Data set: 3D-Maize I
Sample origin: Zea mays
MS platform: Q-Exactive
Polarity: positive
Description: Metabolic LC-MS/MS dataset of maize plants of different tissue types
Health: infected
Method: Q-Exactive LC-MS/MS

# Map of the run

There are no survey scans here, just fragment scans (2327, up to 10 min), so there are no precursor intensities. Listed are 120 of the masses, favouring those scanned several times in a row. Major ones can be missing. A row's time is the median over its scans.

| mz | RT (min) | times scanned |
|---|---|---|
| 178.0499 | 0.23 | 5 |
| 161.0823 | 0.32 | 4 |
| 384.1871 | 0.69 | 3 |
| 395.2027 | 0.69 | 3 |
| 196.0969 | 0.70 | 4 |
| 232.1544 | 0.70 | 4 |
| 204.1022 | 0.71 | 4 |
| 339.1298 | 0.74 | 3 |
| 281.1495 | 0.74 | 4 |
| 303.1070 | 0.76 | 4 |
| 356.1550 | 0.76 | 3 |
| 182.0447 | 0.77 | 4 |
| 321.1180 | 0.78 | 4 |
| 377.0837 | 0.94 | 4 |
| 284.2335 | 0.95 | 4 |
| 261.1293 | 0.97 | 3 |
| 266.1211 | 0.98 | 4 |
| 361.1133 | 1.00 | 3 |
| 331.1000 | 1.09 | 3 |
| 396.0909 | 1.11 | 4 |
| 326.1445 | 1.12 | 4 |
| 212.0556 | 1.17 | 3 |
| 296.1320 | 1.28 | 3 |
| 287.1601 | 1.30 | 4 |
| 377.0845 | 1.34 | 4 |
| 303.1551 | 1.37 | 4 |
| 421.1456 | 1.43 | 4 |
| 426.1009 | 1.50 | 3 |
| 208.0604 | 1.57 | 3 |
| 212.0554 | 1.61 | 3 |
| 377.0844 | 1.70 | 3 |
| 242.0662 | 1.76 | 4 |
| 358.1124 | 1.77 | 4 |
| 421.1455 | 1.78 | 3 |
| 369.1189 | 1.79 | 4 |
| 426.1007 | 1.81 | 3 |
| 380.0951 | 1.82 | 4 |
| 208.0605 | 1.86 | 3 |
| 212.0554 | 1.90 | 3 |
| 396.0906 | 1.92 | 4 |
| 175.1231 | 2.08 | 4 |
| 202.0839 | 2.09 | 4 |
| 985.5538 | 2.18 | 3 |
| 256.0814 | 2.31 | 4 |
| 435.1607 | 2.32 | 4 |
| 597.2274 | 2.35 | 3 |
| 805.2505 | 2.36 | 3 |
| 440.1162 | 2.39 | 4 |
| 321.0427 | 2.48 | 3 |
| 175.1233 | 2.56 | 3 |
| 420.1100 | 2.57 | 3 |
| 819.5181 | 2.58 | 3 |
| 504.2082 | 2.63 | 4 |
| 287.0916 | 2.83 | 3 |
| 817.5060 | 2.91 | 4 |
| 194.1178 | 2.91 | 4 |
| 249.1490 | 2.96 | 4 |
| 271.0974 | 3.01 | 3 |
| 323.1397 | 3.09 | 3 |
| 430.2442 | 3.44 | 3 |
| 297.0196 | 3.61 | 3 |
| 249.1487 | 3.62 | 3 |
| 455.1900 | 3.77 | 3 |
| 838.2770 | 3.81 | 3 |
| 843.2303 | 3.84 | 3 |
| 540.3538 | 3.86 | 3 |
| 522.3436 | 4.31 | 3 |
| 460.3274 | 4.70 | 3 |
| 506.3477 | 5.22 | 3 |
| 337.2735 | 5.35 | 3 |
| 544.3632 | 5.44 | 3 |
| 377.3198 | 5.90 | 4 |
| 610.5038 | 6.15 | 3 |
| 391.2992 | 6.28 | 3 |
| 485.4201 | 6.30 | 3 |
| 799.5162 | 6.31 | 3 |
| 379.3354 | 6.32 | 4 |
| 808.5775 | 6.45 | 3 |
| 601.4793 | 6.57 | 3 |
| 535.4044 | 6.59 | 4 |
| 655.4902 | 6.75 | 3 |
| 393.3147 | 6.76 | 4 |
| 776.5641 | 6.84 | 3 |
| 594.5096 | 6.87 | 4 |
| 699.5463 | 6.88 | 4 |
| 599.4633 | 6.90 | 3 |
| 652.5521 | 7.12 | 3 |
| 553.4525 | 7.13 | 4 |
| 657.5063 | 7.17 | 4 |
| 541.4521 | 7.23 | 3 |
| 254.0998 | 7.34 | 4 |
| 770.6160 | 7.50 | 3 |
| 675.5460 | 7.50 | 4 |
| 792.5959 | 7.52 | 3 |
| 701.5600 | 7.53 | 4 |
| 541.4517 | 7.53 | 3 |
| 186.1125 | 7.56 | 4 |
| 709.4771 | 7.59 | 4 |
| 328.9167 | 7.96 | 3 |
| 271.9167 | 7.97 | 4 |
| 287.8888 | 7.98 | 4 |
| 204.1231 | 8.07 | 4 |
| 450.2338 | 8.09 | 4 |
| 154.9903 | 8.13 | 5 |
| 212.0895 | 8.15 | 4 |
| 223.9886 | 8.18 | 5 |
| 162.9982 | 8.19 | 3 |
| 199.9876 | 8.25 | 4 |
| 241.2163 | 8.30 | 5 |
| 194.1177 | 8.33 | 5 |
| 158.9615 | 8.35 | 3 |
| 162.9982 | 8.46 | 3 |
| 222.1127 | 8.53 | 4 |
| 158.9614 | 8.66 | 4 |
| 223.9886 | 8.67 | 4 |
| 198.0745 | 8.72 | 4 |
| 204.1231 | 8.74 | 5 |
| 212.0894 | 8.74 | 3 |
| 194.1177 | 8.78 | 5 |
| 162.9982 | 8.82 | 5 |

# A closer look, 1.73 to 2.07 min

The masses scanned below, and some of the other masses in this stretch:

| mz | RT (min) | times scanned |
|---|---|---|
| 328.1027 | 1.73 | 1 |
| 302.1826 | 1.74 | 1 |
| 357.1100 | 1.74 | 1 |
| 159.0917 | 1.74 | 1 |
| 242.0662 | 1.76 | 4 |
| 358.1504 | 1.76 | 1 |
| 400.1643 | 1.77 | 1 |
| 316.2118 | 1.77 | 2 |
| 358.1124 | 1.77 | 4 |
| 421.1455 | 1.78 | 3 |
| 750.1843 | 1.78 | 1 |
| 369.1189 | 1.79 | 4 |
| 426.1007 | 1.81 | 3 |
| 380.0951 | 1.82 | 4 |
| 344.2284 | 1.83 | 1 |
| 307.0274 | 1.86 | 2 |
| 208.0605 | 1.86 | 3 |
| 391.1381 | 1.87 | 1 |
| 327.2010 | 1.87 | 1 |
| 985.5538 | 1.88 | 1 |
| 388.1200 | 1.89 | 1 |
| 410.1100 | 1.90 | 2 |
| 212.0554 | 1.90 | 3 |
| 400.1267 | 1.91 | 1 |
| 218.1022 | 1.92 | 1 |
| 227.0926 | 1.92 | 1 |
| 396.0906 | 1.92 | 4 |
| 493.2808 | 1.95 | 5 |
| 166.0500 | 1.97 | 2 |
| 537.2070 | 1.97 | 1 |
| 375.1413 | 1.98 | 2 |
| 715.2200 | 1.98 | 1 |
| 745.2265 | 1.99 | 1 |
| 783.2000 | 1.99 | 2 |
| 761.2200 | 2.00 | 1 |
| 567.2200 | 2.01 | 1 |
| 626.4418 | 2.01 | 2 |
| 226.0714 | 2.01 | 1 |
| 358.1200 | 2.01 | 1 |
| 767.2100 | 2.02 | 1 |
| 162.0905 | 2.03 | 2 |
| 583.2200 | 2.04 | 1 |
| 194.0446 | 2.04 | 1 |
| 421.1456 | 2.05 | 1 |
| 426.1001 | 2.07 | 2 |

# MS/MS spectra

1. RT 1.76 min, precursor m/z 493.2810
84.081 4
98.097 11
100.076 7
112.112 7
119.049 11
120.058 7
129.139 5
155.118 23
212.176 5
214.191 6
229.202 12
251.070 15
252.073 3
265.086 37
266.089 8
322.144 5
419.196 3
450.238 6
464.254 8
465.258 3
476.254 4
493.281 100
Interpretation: [M+H]+ of C28H36N4O4; a weak lead is O=C1C2c3cc(ccc3OC2c2ccc(O)cc2)C2CC(O)=NCCCN1CCCCNCCCN2 or something close to it. Estimated probability 0.52.
Assigned peaks: 493.281: precursor; 476.254: C28H34N3O4+ (loss of NH3); 464.254: C27H34N3O4+ (loss of CH3N); 450.238: C26H32N3O4+ (loss of C2H5N); 419.196: C25H27N2O4+ (loss of C3H10N2); 322.144: C20H20NO3+; 265.086: C17H13O3+; 251.070: C16H11O3+; 229.202: C11H25N4O+; 214.191: C11H24N3O+; 212.176: C11H22N3O+; 155.118: C8H15N2O+; 129.139: C7H17N2+; 120.058: C8H8O+•; 119.049: C8H7O+; 112.112: C7H14N+; 100.076: C5H10NO+; 98.097: C6H12N+; 84.081: C5H10N+
Structure candidates for C28H36N4O4 [M+H]+, most likely first: O=C1C2c3cc(ccc3OC2c2ccc(O)cc2)C2CC(O)=NCCCN1CCCCNCCCN2, p=0.35; O=C1CC2NCCCNCCCCN(CCCN1)C(=O)C=Cc1ccc(O)c(c1)Oc1ccc2cc1, p=0.12; O=C1CC2NCCCNCCCCN(CCCN1)C(=O)C1c3c(cccc32)OC1c1ccc(O)cc1, p=0.11; O=C1CC2NCCCCNCCCN(CCCN1)C(=O)C1c3cc2ccc3OC1c1ccc(O)cc1, p=0.06; not listed, p=0.36

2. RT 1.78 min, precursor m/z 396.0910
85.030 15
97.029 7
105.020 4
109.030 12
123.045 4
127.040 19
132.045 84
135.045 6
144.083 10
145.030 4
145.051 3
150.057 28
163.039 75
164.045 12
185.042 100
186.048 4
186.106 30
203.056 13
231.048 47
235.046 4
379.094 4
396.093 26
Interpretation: Likely DIMBOA + O-Hex, COc1ccc2c(c1)OC(OC1OC(CO)C(O)C(O)C1O)C(=O)N2O or a close isomer (C15H19NO10, [M+Na]+). A better scan would help confirm this. Estimated probability 0.76.
Assigned peaks: 396.093: precursor; 231.048: C7H12NaO7+; 203.056: C8H11O6+; 185.042: C6H10NaO5+; 163.039: C9H7O3+; 135.045: C8H7O2+; 132.045: C8H6NO+; 127.040: C6H7O3+; 97.029: C5H5O2+

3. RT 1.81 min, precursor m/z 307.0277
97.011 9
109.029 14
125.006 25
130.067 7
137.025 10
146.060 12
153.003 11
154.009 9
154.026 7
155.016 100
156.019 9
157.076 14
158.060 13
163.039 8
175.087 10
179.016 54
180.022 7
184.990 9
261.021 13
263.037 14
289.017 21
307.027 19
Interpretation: Low-mass fragments fit 109.029 C6H5O2+. Tentative formulas, best first: C14H11O6S+, score 0.19.

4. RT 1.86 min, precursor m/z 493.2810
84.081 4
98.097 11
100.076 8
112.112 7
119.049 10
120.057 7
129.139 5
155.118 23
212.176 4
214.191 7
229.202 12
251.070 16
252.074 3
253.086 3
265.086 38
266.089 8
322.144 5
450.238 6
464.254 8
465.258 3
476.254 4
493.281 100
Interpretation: [M+H]+ of C28H36N4O4; a weak lead is O=C1C2c3cc(ccc3OC2c2ccc(O)cc2)C2CC(O)=NCCCN1CCCCNCCCN2 or something close to it. Estimated probability 0.52.
Assigned peaks: 493.281: precursor; 476.254: C28H34N3O4+ (loss of NH3); 464.254: C27H34N3O4+ (loss of CH3N); 450.238: C26H32N3O4+ (loss of C2H5N); 322.144: C20H20NO3+; 265.086: C17H13O3+; 253.086: C16H13O3+; 251.070: C16H11O3+; 229.202: C11H25N4O+; 214.191: C11H24N3O+; 212.176: C11H22N3O+; 155.118: C8H15N2O+; 129.139: C7H17N2+; 120.057: C8H8O+•; 119.049: C8H7O+; 112.112: C7H14N+; 100.076: C5H10NO+; 98.097: C6H12N+; 84.081: C5H10N+
Structure candidates for C28H36N4O4 [M+H]+, most likely first: O=C1C2c3cc(ccc3OC2c2ccc(O)cc2)C2CC(O)=NCCCN1CCCCNCCCN2, p=0.35; O=C1CC2NCCCNCCCCN(CCCN1)C(=O)C=Cc1ccc(O)c(c1)Oc1ccc2cc1, p=0.12; O=C1CC2NCCCNCCCCN(CCCN1)C(=O)C1c3c(cccc32)OC1c1ccc(O)cc1, p=0.11; O=C1CC2NCCCCNCCCN(CCCN1)C(=O)C1c3cc2ccc3OC1c1ccc(O)cc1, p=0.06; not listed, p=0.36

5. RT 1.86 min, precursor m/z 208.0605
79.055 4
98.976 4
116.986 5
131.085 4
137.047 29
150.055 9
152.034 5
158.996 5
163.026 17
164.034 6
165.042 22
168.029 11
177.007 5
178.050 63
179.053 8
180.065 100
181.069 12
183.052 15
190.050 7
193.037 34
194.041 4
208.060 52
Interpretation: The ion is C10H10NO4+. Estimated probability 1.00.
Assigned peaks: 208.060: precursor; 193.037: C9H7NO4+•; 190.050: C10H8NO3+ (loss of H2O); 183.052: C8H9NO4+•; 180.065: C9H10NO3+ (loss of CO); 178.050: C9H8NO3+ (loss of CH2O); 168.029: C7H6NO4+ (loss of C3H4); 165.042: C8H7NO3+•; 164.034: C8H6NO3+ (loss of C2H4O); 163.026: C8H5NO3+•; 152.034: C7H6NO3+ (loss of C3H4O); 150.055: C8H8NO2+ (loss of C2H2O2); 137.047: C7H7NO2+•

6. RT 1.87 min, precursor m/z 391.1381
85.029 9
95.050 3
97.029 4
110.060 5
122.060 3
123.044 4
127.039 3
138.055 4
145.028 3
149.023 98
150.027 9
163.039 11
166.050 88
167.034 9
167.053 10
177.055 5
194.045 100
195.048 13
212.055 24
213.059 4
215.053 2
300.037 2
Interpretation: Best ion formula, uncertain: C20H23O8+. This spectrum alone may not be enough to confirm it. Much of the strong signal is not assigned to this ion.

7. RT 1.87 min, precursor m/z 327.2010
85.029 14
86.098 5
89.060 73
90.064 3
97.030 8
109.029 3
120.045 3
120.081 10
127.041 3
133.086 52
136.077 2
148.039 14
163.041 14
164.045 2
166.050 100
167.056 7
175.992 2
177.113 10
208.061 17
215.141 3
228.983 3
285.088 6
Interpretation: The ion is C14H31O8+. Estimated probability 0.97. Likely class: Organooxygen compounds.
Assigned peaks: 177.113: C8H17O4+; 133.086: C6H13O3+; 89.060: C4H9O2+; 85.029: C4H5O2+

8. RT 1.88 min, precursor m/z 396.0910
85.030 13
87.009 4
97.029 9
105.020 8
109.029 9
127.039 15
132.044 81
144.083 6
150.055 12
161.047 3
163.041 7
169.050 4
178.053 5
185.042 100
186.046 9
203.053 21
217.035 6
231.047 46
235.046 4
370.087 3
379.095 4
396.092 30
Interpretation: Ion C15H19NNaO10+, likely [M+Na]+ of C15H19NO10; structure open. A better scan would help confirm this. Estimated probability 0.72.
Assigned peaks: 396.092: precursor; 235.046: C8H11O8+; 231.047: C7H12NaO7+; 217.035: C8H9O7+; 203.053: C6H12NaO6+; 185.042: C6H10NaO5+; 150.055: C8H8NO2+; 132.044: C8H6NO+; 127.039: C6H7O3+; 109.029: C6H5O2+; 97.029: C5H5O2+
Structure candidates for C15H19NO10 [M+Na]+, most likely first: DIMBOA + O-Hex, COc1ccc2c(c1)OC(OC1OC(CO)C(O)C(O)C1O)C(=O)N2O, p=0.20; not listed, p=0.80

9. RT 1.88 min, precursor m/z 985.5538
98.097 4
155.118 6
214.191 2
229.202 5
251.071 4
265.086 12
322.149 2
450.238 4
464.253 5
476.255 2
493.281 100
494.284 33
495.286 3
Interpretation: Best ion formula, uncertain: C56H73N8O8+. Estimated probability 0.62.
Assigned peaks: 251.071: C16H11O3+; 229.202: C11H25N4O+; 155.118: C8H15N2O+; 98.097: C6H12N+

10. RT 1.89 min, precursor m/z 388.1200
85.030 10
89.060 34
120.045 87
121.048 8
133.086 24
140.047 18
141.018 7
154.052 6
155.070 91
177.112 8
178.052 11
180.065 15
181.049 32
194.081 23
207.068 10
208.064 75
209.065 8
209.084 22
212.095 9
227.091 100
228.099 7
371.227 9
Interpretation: Low-mass fragments fit 89.060 C4H9O2+. Commonly read as 89.060 (polyethylene glycol unit), though other structures fit.

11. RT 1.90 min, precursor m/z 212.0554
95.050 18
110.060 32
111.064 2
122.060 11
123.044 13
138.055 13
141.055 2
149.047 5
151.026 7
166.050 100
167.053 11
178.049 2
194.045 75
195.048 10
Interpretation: The ion is C9H10NO5+. Estimated probability 1.00.
Assigned peaks: 194.045: C9H8NO4+ (loss of H2O); 166.050: C8H8NO3+ (loss of CH2O2); 138.055: C7H8NO2+ (loss of C2H2O3); 123.044: C7H7O2+ (loss of C2H3NO3); 122.060: C7H8NO+ (loss of C2H2O4); 110.060: C6H8NO+; 95.050: C6H7O+

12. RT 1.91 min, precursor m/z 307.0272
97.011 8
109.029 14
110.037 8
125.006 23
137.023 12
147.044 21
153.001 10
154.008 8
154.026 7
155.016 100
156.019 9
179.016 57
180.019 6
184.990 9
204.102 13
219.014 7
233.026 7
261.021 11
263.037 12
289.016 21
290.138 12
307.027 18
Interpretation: Level 4: C14H10O6S | [M+H]+.
Assigned peaks: 307.027: precursor; 289.016: C14H9O5S+ (loss of H2O); 263.037: C13H11O4S+ (loss of CO2); 261.021: C13H9O4S+ (loss of CH2O2); 233.026: C12H9O3S+ (loss of C2H2O3); 184.990: C7H5O4S+; 179.016: C9H7O2S+; 155.016: C7H7O2S+; 153.001: C7H5O2S+; 147.044: C9H7O2+; 137.023: C7H5O3+; 125.006: C6H5OS+; 109.029: C6H5O2+; 97.011: C5H5S+

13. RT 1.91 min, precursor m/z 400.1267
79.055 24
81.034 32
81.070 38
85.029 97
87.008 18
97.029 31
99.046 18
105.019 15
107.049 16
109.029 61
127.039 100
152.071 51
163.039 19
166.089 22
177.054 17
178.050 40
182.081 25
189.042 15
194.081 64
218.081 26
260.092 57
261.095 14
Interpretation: Low-mass fragments fit 127.039 C6H7O3+, 109.029 C6H5O2+, 107.049 C7H7O+, 105.019 C3H5O4+, 97.029 C5H5O2+, 87.008 C3H3O3+, 85.029 C4H5O2+, 81.070 C6H9+, 81.034 C5H5O+, 79.055 C6H7+. Tentative formulas, best first: C21H19N3NaO4+, score 0.10.

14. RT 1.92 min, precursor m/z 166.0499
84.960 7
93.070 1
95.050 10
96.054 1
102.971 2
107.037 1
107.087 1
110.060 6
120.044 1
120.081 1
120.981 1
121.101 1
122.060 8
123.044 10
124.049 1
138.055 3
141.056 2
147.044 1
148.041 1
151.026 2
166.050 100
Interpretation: The ion is C8H8NO3+. May be an in-source fragment. Estimated probability 1.00.
Assigned peaks: 166.050: precursor; 151.026: C7H5NO3+•; 138.055: C7H8NO2+ (loss of CO); 123.044: C7H7O2+ (loss of HNCO); 122.060: C7H8NO+ (loss of CO2); 120.044: C7H6NO+ (loss of CH2O2); 110.060: C6H8NO+ (loss of C2O2); 95.050: C6H7O+ (loss of C2HNO2)

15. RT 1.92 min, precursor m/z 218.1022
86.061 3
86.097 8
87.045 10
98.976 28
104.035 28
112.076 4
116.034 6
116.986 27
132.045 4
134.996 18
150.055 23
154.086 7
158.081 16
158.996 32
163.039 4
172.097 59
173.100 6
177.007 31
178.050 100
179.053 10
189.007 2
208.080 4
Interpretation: Ion C9H16NO5+, likely [M+H]+ of C9H15NO5; structure open. Much of the strong signal is not assigned to this ion.

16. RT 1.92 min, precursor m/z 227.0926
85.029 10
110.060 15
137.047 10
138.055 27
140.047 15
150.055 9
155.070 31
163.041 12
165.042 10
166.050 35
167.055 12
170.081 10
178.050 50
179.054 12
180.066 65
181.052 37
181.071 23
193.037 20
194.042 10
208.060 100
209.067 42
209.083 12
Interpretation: Ion C11H15O5+, likely [M+H]+ of C11H14O5; structure open. Much of the strong signal is not assigned to this ion.

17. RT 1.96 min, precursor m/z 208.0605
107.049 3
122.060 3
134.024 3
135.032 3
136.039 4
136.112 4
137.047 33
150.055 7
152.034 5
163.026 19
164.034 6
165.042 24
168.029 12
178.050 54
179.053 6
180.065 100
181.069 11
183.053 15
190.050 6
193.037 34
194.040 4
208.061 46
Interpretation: The ion is C10H10NO4+. Estimated probability 1.00.
Assigned peaks: 208.061: precursor; 193.037: C9H7NO4+•; 190.050: C10H8NO3+ (loss of H2O); 183.053: C8H9NO4+•; 180.065: C9H10NO3+ (loss of CO); 178.050: C9H8NO3+ (loss of CH2O); 168.029: C7H6NO4+ (loss of C3H4); 165.042: C8H7NO3+•; 164.034: C8H6NO3+ (loss of C2H4O); 163.026: C8H5NO3+•; 152.034: C7H6NO3+ (loss of C3H4O); 150.055: C8H8NO2+ (loss of C2H2O2); 137.047: C7H7NO2+•

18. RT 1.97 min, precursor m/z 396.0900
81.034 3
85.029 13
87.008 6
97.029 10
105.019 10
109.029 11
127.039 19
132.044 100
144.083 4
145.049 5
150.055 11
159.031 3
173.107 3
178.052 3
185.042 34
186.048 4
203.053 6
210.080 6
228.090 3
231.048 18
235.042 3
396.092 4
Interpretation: Likely DIMBOA + O-Hex, COc1ccc2c(c1)OC(OC1OC(CO)C(O)C(O)C1O)C(=O)N2O or a close isomer (C15H19NO10, [M+Na]+). A better scan would help confirm this. Estimated probability 0.80.
Assigned peaks: 396.092: precursor; 231.048: C7H12NaO7+; 203.053: C6H12NaO6+; 185.042: C6H10NaO5+; 150.055: C8H8NO2+; 145.049: C6H9O4+; 132.044: C8H6NO+; 127.039: C6H7O3+; 109.029: C6H5O2+; 105.019: C3H5O4+; 97.029: C5H5O2+; 87.008: C3H3O3+; 85.029: C4H5O2+

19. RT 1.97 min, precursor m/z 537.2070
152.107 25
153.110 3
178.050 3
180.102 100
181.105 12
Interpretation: Best ion formula, uncertain: C25H33N2O11+. A better scan would help confirm this. Estimated probability 0.69.
Assigned peaks: 180.102: C10H14NO2+; 152.107: C9H14NO+

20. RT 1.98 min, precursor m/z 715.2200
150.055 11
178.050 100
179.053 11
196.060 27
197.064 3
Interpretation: Best ion formula, uncertain: C30H39N2O18+. Estimated probability 0.84.
Assigned peaks: 196.060: C9H10NO4+; 178.050: C9H8NO3+; 150.055: C8H8NO2+

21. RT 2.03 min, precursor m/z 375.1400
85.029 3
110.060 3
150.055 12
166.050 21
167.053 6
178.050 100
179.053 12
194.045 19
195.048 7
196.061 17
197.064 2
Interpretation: Ion C15H23N2O9+, likely [M+NH4]+ of C15H19NO9; structure open. Estimated probability 0.95.
Assigned peaks: 196.061: C9H10NO4+; 194.045: C9H8NO4+; 178.050: C9H8NO3+; 166.050: C8H8NO3+; 150.055: C8H8NO2+
Structure candidates for C15H19NO9 [M+NH4]+, most likely first: HMBOA + O-Hex, COc1ccc2c(c1)OC(OC1OC(CO)C(O)C(O)C1O)C(=O)N2, p=0.40; COc1ccc2c(c1)OC(C1OC(CO)C(O)C(O)C1O)C(=O)N2O, p=0.03; not listed, p=0.57

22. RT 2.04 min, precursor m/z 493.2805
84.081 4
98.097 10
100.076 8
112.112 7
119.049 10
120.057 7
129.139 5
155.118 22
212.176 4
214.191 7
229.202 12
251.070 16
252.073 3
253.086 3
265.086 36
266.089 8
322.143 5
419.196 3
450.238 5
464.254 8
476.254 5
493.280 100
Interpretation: [M+H]+ of C28H36N4O4; a weak lead is O=C1C2c3cc(ccc3OC2c2ccc(O)cc2)C2CC(O)=NCCCN1CCCCNCCCN2 or something close to it. Estimated probability 0.52. Likely class: 2-arylbenzofuran flavonoids.
Assigned peaks: 493.280: precursor; 476.254: C28H34N3O4+ (loss of NH3); 464.254: C27H34N3O4+ (loss of CH3N); 450.238: C26H32N3O4+ (loss of C2H5N); 419.196: C25H27N2O4+ (loss of C3H10N2); 253.086: C16H13O3+; 229.202: C11H25N4O+; 214.191: C11H24N3O+; 212.176: C11H22N3O+; 155.118: C8H15N2O+; 129.139: C7H17N2+; 120.057: C8H8O+•; 119.049: C8H7O+; 112.112: C7H14N+; 100.076: C5H10NO+; 98.097: C6H12N+; 84.081: C5H10N+
Structure candidates for C28H36N4O4 [M+H]+, most likely first: O=C1C2c3cc(ccc3OC2c2ccc(O)cc2)C2CC(O)=NCCCN1CCCCNCCCN2, p=0.35; O=C1CC2NCCCNCCCCN(CCCN1)C(=O)C=Cc1ccc(O)c(c1)Oc1ccc2cc1, p=0.12; O=C1CC2NCCCNCCCCN(CCCN1)C(=O)C1c3c(cccc32)OC1c1ccc(O)cc1, p=0.11; O=C1CC2NCCCCNCCCN(CCCN1)C(=O)C1c3cc2ccc3OC1c1ccc(O)cc1, p=0.06; not listed, p=0.36

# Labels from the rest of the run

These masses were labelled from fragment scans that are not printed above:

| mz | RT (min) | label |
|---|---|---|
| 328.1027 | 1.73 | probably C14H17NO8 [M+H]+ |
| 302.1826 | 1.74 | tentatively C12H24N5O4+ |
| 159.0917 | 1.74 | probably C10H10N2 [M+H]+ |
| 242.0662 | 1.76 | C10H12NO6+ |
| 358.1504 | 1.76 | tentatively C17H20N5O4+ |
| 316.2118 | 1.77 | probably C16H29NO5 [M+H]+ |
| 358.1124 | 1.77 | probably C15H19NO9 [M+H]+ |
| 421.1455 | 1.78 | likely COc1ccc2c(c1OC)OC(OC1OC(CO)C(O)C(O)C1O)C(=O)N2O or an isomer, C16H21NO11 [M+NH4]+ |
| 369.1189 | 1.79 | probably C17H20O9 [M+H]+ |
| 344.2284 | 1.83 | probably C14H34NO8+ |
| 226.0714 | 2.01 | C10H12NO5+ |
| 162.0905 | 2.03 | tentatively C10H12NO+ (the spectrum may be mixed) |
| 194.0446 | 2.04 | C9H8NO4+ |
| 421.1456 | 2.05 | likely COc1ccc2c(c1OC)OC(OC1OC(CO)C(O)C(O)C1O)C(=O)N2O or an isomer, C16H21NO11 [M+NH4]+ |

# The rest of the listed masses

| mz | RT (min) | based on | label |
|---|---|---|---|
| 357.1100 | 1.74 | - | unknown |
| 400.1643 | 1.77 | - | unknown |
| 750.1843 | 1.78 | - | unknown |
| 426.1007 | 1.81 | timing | probably [M+Na]+ of the molecule that gives 421.1455 (C16H21NO11) |
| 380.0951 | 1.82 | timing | probably [M+Na]+ of the molecule that gives 358.1124 (C15H19NO9) |
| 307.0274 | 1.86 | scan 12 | probably C14H10O6S [M+H]+ |
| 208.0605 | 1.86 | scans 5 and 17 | C10H10NO4+ |
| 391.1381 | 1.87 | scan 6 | tentatively C20H23O8+ (the spectrum may be mixed) |
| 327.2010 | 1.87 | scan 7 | C14H31O8+ |
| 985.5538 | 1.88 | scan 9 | tentatively C56H73N8O8+ |
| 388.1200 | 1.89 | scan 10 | unknown |
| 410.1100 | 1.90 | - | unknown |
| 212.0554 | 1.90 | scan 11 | C9H10NO5+ |
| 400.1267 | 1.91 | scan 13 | unknown |
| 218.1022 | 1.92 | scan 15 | probably C9H15NO5 [M+H]+ (the spectrum may be mixed) |
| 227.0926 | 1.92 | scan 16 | probably C11H14O5 [M+H]+ (the spectrum may be mixed) |
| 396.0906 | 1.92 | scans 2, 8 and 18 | likely DIMBOA + O-Hex or an isomer, C15H19NO10 [M+Na]+ |
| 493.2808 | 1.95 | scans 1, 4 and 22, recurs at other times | tentatively O=C1C2c3cc(ccc3OC2c2ccc(O)cc2)C2CC(O)=NCCCN1CCCCNCCCN2 or an isomer, C28H36N4O4 [M+H]+ (perhaps background, or a peak's tail) |
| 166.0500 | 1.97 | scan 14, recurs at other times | C8H8NO3+ (perhaps background, or a peak's tail) |
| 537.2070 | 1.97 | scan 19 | tentatively C25H33N2O11+ |
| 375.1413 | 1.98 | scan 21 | probably C15H19NO9 [M+NH4]+ |
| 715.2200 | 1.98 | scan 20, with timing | probably [2M+H]+ of the molecule that gives 375.1413 (C15H19NO9) |
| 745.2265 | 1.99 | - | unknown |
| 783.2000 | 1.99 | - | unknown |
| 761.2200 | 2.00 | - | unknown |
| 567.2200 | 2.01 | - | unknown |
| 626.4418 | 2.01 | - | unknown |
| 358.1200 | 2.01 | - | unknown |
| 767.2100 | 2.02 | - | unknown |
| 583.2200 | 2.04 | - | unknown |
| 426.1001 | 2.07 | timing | probably [M+Na]+ of the molecule that gives 421.1456 (C16H21NO11) |

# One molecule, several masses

- At 1.77 min, 2 masses probably come from one molecule, C15H19NO9: 358.1124 [M+H]+ and 380.0951 [M+Na]+.
- At 1.78 min, 2 masses probably come from one molecule, likely COc1ccc2c(c1OC)OC(OC1OC(CO)C(O)C(O)C1O)C(=O)N2O or an isomer (C16H21NO11): 421.1455 [M+NH4]+ and 426.1007 [M+Na]+.
- At 1.98 min, 2 masses probably come from one molecule, C15H19NO9: 375.1413 [M+NH4]+ and 715.2200 [2M+H]+.
- At 2.05 min, 2 masses probably come from one molecule, likely COc1ccc2c(c1OC)OC(OC1OC(CO)C(O)C(O)C1O)C(=O)N2O or an isomer (C16H21NO11): 421.1456 [M+NH4]+ and 426.1001 [M+Na]+.